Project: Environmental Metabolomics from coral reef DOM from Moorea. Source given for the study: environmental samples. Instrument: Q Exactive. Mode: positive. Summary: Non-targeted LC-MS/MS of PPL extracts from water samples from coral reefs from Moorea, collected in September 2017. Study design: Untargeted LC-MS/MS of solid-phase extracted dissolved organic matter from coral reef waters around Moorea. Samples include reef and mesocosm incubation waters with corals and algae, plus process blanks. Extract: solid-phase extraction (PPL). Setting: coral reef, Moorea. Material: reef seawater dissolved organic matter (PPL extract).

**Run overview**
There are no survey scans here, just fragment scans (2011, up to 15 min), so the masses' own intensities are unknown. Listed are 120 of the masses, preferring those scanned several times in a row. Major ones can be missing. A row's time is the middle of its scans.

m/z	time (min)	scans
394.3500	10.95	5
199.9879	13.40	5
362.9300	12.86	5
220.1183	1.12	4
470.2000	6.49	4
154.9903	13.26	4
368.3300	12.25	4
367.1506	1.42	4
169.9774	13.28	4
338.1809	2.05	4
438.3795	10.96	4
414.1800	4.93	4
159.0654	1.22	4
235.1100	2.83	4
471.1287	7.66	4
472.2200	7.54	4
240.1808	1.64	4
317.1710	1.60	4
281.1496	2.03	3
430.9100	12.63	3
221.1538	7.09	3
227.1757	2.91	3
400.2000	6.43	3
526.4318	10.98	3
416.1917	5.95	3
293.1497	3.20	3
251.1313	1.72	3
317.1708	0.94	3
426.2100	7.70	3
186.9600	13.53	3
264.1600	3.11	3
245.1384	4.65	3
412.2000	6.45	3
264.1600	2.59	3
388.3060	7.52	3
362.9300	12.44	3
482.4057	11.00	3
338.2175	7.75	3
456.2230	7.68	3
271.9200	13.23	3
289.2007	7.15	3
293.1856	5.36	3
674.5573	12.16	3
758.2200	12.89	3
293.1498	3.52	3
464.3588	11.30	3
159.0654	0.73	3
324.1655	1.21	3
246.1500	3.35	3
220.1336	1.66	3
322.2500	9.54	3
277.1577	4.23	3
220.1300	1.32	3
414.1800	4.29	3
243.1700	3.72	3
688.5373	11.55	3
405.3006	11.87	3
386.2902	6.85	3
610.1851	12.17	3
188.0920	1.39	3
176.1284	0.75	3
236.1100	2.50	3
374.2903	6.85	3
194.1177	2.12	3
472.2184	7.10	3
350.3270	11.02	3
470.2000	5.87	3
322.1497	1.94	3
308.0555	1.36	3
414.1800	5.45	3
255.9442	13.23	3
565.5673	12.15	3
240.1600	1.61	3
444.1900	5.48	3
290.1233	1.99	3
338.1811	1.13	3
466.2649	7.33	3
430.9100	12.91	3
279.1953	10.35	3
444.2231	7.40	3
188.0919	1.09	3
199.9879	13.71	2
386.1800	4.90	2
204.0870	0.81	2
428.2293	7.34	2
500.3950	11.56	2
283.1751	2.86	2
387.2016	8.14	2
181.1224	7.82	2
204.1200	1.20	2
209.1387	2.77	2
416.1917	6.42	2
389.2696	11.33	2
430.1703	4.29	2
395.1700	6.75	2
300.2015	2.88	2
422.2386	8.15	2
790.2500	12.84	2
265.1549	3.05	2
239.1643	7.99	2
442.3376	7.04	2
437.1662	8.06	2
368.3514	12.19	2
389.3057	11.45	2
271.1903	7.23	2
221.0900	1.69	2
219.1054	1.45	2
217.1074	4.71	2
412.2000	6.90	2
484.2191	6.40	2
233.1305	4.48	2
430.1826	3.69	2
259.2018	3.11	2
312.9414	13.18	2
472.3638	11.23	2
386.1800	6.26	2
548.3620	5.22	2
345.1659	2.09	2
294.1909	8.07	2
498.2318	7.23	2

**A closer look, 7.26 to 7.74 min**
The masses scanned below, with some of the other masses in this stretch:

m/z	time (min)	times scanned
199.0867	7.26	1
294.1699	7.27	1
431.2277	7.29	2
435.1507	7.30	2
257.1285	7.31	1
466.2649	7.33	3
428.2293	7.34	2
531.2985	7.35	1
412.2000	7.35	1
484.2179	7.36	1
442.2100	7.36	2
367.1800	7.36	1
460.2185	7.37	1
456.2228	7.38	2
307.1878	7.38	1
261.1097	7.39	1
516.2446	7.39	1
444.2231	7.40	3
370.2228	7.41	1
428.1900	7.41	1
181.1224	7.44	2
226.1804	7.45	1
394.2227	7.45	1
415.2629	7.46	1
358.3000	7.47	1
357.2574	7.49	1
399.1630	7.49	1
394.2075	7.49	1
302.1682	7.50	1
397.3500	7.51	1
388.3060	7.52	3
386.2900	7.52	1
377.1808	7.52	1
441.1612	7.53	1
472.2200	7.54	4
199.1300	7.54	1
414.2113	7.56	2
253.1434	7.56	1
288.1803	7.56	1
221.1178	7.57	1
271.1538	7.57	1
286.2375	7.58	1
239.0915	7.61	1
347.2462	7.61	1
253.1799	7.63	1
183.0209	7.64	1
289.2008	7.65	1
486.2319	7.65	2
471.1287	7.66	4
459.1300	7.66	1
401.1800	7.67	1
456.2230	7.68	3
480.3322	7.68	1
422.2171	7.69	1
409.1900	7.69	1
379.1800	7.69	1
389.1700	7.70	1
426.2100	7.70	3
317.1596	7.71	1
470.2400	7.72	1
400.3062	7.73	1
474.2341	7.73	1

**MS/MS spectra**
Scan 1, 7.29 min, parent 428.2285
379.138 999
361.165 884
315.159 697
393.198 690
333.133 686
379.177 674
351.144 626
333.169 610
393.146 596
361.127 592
Likely formula C21H30O8 ([M+NH4]+, ion C21H34NO8+).

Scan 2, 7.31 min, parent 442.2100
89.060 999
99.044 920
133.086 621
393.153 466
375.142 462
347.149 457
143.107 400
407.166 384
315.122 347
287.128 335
Low-mass fragments fit 143.107 C8H15O2+, 133.086 C6H13O3+, 99.044 C5H7O2+, 89.060 C4H9O2+. Commonly read as 133.086 (polyethylene glycol unit), 89.060 (polyethylene glycol unit), though other structures fit.

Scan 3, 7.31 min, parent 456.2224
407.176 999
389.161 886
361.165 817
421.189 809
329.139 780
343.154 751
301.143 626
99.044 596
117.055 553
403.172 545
Ion formula C22H34NO9+; adduct and structure open.

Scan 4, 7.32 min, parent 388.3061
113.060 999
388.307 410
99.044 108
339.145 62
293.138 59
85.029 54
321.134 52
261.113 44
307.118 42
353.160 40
Best ion formula, uncertain: C21H42NO5+. Estimated probability 0.88.
Peaks: 388.307: C21H42NO5+ (precursor); 113.060: C6H9O2+; 99.044: C5H7O2+; 85.029: C4H5O2+

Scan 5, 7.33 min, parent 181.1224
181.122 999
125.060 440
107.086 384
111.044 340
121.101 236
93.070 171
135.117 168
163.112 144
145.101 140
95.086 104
Likely formula C11H16O2 ([M+H]+, ion C11H17O2+). Estimated probability 0.83.
Peaks: 181.122: C11H17O2+ (precursor); 163.112: C11H15O+; 145.101: C11H13+; 135.117: C10H15+; 125.060: C7H9O2+; 121.101: C9H13+; 111.044: C6H7O2+; 107.086: C8H11+; 95.086: C7H11+; 93.070: C7H9+

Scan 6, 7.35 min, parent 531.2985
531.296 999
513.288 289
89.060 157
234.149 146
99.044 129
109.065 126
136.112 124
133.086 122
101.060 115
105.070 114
Mass differences fit H2O to 513.288. Low-mass fragments fit 136.112 C9H14N+, 133.086 C6H13O3+, 109.065 C7H9O+, 105.070 C8H9+, 101.060 C5H9O2+, 99.044 C5H7O2+, 89.060 C4H9O2+. Commonly read as 133.086 (polyethylene glycol unit), 89.060 (polyethylene glycol unit), though other structures fit.

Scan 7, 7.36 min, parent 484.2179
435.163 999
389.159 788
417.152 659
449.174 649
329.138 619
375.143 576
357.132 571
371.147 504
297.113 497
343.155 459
Likely formula C23H30O10 ([M+NH4]+, ion C23H34NO10+).

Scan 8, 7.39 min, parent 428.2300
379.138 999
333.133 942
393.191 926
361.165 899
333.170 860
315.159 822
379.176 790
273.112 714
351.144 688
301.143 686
Likely formula C21H30O8 ([M+NH4]+, ion C21H34NO8+). Estimated probability 0.98.
Peaks: 393.191: C21H29O7+; 379.176: C20H27O7+; 361.165: C20H25O6+; 351.144: C18H23O7+; 333.170: C19H25O5+; 333.133: C18H21O6+; 315.159: C19H23O4+; 301.143: C18H21O4+

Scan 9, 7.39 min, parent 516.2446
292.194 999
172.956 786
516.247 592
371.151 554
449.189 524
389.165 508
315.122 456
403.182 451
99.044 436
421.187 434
Best ion formula, uncertain: C24H38NO11+. This ion alone may not settle the call.

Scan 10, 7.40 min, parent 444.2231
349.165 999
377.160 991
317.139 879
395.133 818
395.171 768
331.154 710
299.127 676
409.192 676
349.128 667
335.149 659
Likely formula C21H30O9 ([M+NH4]+, ion C21H34NO9+). Estimated probability 0.97.
Peaks: 395.171: C20H27O8+; 377.160: C20H25O7+; 349.165: C19H25O6+; 349.128: C18H21O7+; 335.149: C18H23O6+; 331.154: C19H23O5+; 317.139: C18H21O5+; 299.127: C18H19O4+

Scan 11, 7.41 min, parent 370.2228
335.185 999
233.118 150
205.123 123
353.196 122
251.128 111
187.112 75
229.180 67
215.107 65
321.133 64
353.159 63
Likely formula C19H28O6 ([M+NH4]+, ion C19H32NO6+). Estimated probability 0.98.
Peaks: 353.196: C19H29O6+; 335.185: C19H27O5+; 251.128: C14H19O4+; 229.180: C13H25O3+; 205.123: C13H17O2+; 187.112: C13H15O+

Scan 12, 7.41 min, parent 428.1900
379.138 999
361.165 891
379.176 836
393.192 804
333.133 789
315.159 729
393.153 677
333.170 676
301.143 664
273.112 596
Likely formula C20H26O9 ([M+NH4]+, ion C20H30NO9+). Estimated probability 0.98.
Peaks: 333.170: C19H25O5+; 333.133: C18H21O6+; 315.159: C19H23O4+; 301.143: C18H21O4+

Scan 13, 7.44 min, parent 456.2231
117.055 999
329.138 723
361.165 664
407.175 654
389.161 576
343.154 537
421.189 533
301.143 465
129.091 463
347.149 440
Likely formula C22H30O9 ([M+NH4]+, ion C22H34NO9+). Estimated probability 0.96.
Peaks: 361.165: C20H25O6+; 347.149: C19H23O6+; 343.154: C20H23O5+; 329.138: C19H21O5+; 129.091: C7H13O2+; 117.055: C5H9O3+

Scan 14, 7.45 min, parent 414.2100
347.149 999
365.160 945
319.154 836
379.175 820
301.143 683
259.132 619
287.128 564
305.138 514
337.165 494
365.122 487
No annotation.

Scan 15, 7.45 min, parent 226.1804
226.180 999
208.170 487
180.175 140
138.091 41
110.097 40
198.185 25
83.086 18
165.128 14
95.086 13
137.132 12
Likely formula C13H23NO2 ([M+H]+, ion C13H24NO2+). Estimated probability 0.87.
Peaks: 226.180: C13H24NO2+ (precursor); 208.170: C13H22NO+; 198.185: C12H24NO+; 180.175: C12H22N+; 138.091: C8H12NO+; 110.097: C7H12N+

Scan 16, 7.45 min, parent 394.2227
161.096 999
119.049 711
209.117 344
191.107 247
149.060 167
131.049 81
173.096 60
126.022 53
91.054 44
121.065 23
Likely formula C21H28O6 ([M+NH4]+, ion C21H32NO6+). Estimated probability 0.98. Likely class: Benzene and substituted derivatives.
Candidates for C21H28O6 [M+NH4]+, with the chance of each: Bisphenol A bis(2,3-dihydroxypropyl) ether, CC(C)(c1ccc(OCC(O)CO)cc1)c1ccc(OCC(O)CO)cc1 33%; CC(C)(c1ccccc1OCC(O)CO)c1ccccc1OCC(O)CO 4%; none of these 63%
Peaks: 209.117: C12H17O3+; 191.107: C12H15O2+; 173.096: C12H13O+; 161.096: C11H13O+; 149.060: C9H9O2+; 131.049: C9H7O+; 119.049: C8H7O+; 91.054: C7H7+

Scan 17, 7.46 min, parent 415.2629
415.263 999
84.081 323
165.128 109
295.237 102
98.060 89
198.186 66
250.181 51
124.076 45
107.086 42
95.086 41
Tentative formulas, best first: C21H39N2O4S+, score 0.64. The first would be C21H38N2O4S as [M+H]+. Under C21H39N2O4S+: peaks explained: 295.237 C17H31N2O2+, 250.181 C15H24NO2+, 198.186 C12H24NO+, 165.128 C11H17O+, 124.076 C7H10NO+, 107.086 C8H11+, 98.060 C5H8NO+, 95.086 C7H11+, 84.081 C5H10N+.

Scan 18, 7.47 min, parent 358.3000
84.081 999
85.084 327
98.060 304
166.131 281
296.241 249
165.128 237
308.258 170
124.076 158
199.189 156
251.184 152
Low-mass fragments fit 124.076 C7H10NO+, 98.060 C5H8NO+, 84.081 C5H10N+. Commonly read as 84.081 (lysine or pipecolate immonium), though other structures fit.

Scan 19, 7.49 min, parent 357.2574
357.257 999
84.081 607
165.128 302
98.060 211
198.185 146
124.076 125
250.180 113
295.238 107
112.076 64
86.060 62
Tentative formulas, best first: C19H37N2O2S+, score 0.74. Under C19H37N2O2S+: fragment formulas: 295.238 C17H31N2O2+, 250.180 C15H24NO2+, 198.185 C12H24NO+, 165.128 C11H17O+, 124.076 C7H10NO+, 112.076 C6H10NO+, 98.060 C5H8NO+, 86.060 C4H8NO+, 84.081 C5H10N+.

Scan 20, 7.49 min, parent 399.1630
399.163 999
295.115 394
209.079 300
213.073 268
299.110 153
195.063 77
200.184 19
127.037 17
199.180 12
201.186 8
Likely formula C17H28O9 ([M+Na]+, ion C17H28NaO9+). Estimated probability 0.99. Likely class: Carboxylic acids and derivatives.
Candidates for C17H28O9 [M+Na]+, with the chance of each: COC(=O)CC(C)OC(=O)CC(C)OC(=O)CC(C)OC(=O)CC(C)O (in silico) 20%; none of these 80%
Peaks: 399.163: C17H28NaO9+ (precursor); 299.110: C12H20NaO7+; 295.115: C13H20NaO6+; 213.073: C8H14NaO5+; 209.079: C9H14NaO4+; 195.063: C8H12NaO4+; 127.037: C4H8NaO3+

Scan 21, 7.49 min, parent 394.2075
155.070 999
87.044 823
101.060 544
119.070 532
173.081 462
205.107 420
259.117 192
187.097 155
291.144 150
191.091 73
Comes out with scan 20, and together they fit one molecule, C17H28O9, as [M+Na]+ there and [M+NH4]+ here. The ion is then C17H32NO9+.
Peaks: 291.144: C13H23O7+; 259.117: C12H19O6+; 205.107: C9H17O5+; 191.091: C8H15O5+; 187.097: C9H15O4+; 173.081: C8H13O4+; 155.070: C8H11O3+; 119.070: C5H11O3+; 101.060: C5H9O2+; 87.044: C4H7O2+

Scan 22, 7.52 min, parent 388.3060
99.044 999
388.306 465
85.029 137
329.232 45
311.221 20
Ion formula C21H42NO5+; adduct and structure open. Estimated probability 0.99.
Peaks: 388.306: C21H42NO5+ (precursor); 329.232: C18H33O5+; 99.044: C5H7O2+; 85.029: C4H5O2+

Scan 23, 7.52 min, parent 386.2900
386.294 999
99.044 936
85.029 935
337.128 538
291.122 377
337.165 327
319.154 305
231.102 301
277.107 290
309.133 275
Low-mass fragments fit 99.044 C5H7O2+, 85.029 C4H5O2+.

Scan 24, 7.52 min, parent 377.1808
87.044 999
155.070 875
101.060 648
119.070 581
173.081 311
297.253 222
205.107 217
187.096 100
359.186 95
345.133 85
Appears at about the same time as scan 20, and the two masses fit one molecule, C17H28O9, as [M+Na]+ there and [M+H]+ here. That would make the ion C17H29O9+.
Peaks: 205.107: C9H17O5+; 187.096: C9H15O4+; 173.081: C8H13O4+; 155.070: C8H11O3+; 119.070: C5H11O3+; 101.060: C5H9O2+; 87.044: C4H7O2+

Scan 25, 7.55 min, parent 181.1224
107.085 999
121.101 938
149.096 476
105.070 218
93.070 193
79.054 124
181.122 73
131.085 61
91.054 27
Ion formula C11H17O2+; adduct and structure open. Estimated probability 1.00.
Peaks: 181.122: C11H17O2+ (precursor); 149.096: C10H13O+; 131.085: C10H11+; 121.101: C9H13+; 107.085: C8H11+; 105.070: C8H9+; 93.070: C7H9+; 79.054: C6H7+

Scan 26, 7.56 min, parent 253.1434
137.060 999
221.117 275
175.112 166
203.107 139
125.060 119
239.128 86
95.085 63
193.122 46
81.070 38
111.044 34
Ion formula C14H21O4+; adduct and structure open. Estimated probability 1.00.
Peaks: 239.128: C13H19O4+; 221.117: C13H17O3+; 203.107: C13H15O2+; 193.122: C12H17O2+; 175.112: C12H15O+; 137.060: C8H9O2+; 125.060: C7H9O2+; 95.085: C7H11+

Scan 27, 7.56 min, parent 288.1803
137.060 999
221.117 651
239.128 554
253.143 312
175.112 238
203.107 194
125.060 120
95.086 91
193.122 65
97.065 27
Likely formula C14H22O5 ([M+NH4]+, ion C14H26NO5+). Estimated probability 0.99.
Peaks: 253.143: C14H21O4+; 239.128: C13H19O4+; 221.117: C13H17O3+; 203.107: C13H15O2+; 193.122: C12H17O2+; 175.112: C12H15O+; 137.060: C8H9O2+; 125.060: C7H9O2+; 95.086: C7H11+

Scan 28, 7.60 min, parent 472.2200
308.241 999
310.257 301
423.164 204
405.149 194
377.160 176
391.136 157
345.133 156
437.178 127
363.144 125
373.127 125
Unknown.

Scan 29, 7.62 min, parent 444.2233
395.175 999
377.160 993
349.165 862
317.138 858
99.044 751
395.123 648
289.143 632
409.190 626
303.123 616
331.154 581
Ion formula C21H34NO9+; adduct and structure open. Estimated probability 1.00.
Peaks: 377.160: C20H25O7+; 349.165: C19H25O6+; 331.154: C19H23O5+; 317.138: C18H21O5+; 99.044: C5H7O2+

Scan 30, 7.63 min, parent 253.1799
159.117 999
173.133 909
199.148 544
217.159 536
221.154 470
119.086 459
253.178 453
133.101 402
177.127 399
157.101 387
Ion formula C15H25O3+; adduct and structure open. Estimated probability 1.00.
Peaks: 253.178: C15H25O3+ (precursor); 221.154: C14H21O2+; 217.159: C15H21O+; 199.148: C15H19+; 177.127: C12H17O+; 173.133: C13H17+; 159.117: C12H15+; 157.101: C12H13+; 133.101: C10H13+; 119.086: C9H11+

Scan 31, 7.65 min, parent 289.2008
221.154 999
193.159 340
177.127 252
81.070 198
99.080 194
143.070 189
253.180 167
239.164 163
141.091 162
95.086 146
Likely formula C15H28O5 ([M+H]+, ion C15H29O5+). Estimated probability 0.98.
Peaks: 253.180: C15H25O3+; 239.164: C14H23O3+; 221.154: C14H21O2+; 193.159: C13H21O+; 177.127: C12H17O+; 143.070: C7H11O3+; 141.091: C8H13O2+; 99.080: C6H11O+; 95.086: C7H11+; 81.070: C6H9+

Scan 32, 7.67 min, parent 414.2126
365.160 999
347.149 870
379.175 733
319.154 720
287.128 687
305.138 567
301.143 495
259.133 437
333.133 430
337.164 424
Likely formula C20H28O8 ([M+NH4]+, ion C20H32NO8+). Estimated probability 0.97.
Peaks: 379.175: C20H27O7+; 365.160: C19H25O7+; 347.149: C19H23O6+; 337.164: C18H25O6+; 333.133: C18H21O6+; 319.154: C18H23O5+; 305.138: C17H21O5+; 301.143: C18H21O4+; 287.128: C17H19O4+

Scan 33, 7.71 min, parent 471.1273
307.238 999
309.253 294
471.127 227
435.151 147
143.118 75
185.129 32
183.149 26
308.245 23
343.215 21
Mass differences fit HCl to 435.151. Low-mass fragments fit 143.118 C7H15N2O+.

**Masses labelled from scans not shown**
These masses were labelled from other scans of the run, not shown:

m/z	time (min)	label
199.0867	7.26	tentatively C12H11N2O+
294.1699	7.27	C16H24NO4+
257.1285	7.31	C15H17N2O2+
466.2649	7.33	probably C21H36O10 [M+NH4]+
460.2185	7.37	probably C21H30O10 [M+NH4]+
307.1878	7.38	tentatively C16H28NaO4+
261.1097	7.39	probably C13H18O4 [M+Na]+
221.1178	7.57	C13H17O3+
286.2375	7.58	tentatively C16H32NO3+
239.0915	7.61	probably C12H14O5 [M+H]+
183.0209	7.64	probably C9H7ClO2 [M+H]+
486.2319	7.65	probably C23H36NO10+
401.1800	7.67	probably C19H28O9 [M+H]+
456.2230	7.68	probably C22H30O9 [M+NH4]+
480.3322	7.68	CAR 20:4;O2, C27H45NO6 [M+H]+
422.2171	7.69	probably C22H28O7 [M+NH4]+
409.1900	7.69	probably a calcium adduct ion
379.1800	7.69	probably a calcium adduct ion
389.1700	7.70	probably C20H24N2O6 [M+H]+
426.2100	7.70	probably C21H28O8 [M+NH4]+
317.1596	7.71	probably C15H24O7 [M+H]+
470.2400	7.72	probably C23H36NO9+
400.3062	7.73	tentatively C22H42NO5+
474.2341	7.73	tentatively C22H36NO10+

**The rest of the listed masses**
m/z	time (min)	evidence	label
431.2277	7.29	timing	probably [M+H-H2O]+ of the molecule that gives 466.2649 (C21H36O10)
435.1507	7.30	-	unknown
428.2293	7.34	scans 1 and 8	probably C21H30O8 [M+NH4]+
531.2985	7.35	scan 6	unknown
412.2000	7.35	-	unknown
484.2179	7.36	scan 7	probably C23H30O10 [M+NH4]+
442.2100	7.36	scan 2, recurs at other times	unknown (perhaps background, or a peak's tail)
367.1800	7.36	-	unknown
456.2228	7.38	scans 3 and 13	probably C22H30O9 [M+NH4]+
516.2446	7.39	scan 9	tentatively C24H38NO11+
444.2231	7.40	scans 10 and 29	probably C21H30O9 [M+NH4]+
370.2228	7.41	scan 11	probably C19H28O6 [M+NH4]+
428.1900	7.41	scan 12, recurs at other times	probably C20H26O9 [M+NH4]+ (perhaps background, or a peak's tail)
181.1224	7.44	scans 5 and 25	probably C11H16O2 [M+H]+
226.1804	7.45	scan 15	probably C13H23NO2 [M+H]+
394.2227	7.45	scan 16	probably C21H28O6 [M+NH4]+
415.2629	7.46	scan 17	unknown
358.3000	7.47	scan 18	unknown
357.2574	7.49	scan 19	unknown
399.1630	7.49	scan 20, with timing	probably [M+Na]+ of the molecule that gives 377.1808 (C17H28O9)
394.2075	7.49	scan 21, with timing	probably [M+NH4]+ of the molecule that gives 377.1808 (C17H28O9)
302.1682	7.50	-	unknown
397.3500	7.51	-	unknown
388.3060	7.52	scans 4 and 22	tentatively C21H42NO5+
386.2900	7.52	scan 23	unknown
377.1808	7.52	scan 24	probably C17H28O9 [M+H]+
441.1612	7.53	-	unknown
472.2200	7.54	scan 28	unknown
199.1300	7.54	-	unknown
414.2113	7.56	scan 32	probably C20H28O8 [M+NH4]+
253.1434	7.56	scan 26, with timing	probably [M+H-H2O]+ of the molecule that gives 288.1803 (C14H22O5)
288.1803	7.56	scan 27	probably C14H22O5 [M+NH4]+
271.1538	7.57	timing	probably [M+H]+ of the molecule that gives 288.1803 (C14H22O5)
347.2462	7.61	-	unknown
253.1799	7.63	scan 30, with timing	probably [M+H-2H2O]+ of the molecule that gives 289.2008 (C15H28O5)
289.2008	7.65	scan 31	probably C15H28O5 [M+H]+
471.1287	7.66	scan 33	unknown
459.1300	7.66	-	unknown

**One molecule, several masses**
- At 7.33 min, 2 masses probably come from one molecule, C21H36O10: 466.2649 [M+NH4]+ and 431.2277 [M+H-H2O]+.
- At 7.52 min, 3 masses probably come from one molecule, C17H28O9: 377.1808 [M+H]+, 399.1630 [M+Na]+ and 394.2075 [M+NH4]+.
- At 7.56 min, 3 masses probably come from one molecule, C14H22O5: 288.1803 [M+NH4]+, 271.1538 [M+H]+ and 253.1434 [M+H-H2O]+.
- At 7.65 min, 2 masses probably come from one molecule, C15H28O5: 289.2008 [M+H]+ and 253.1799 [M+H-2H2O]+.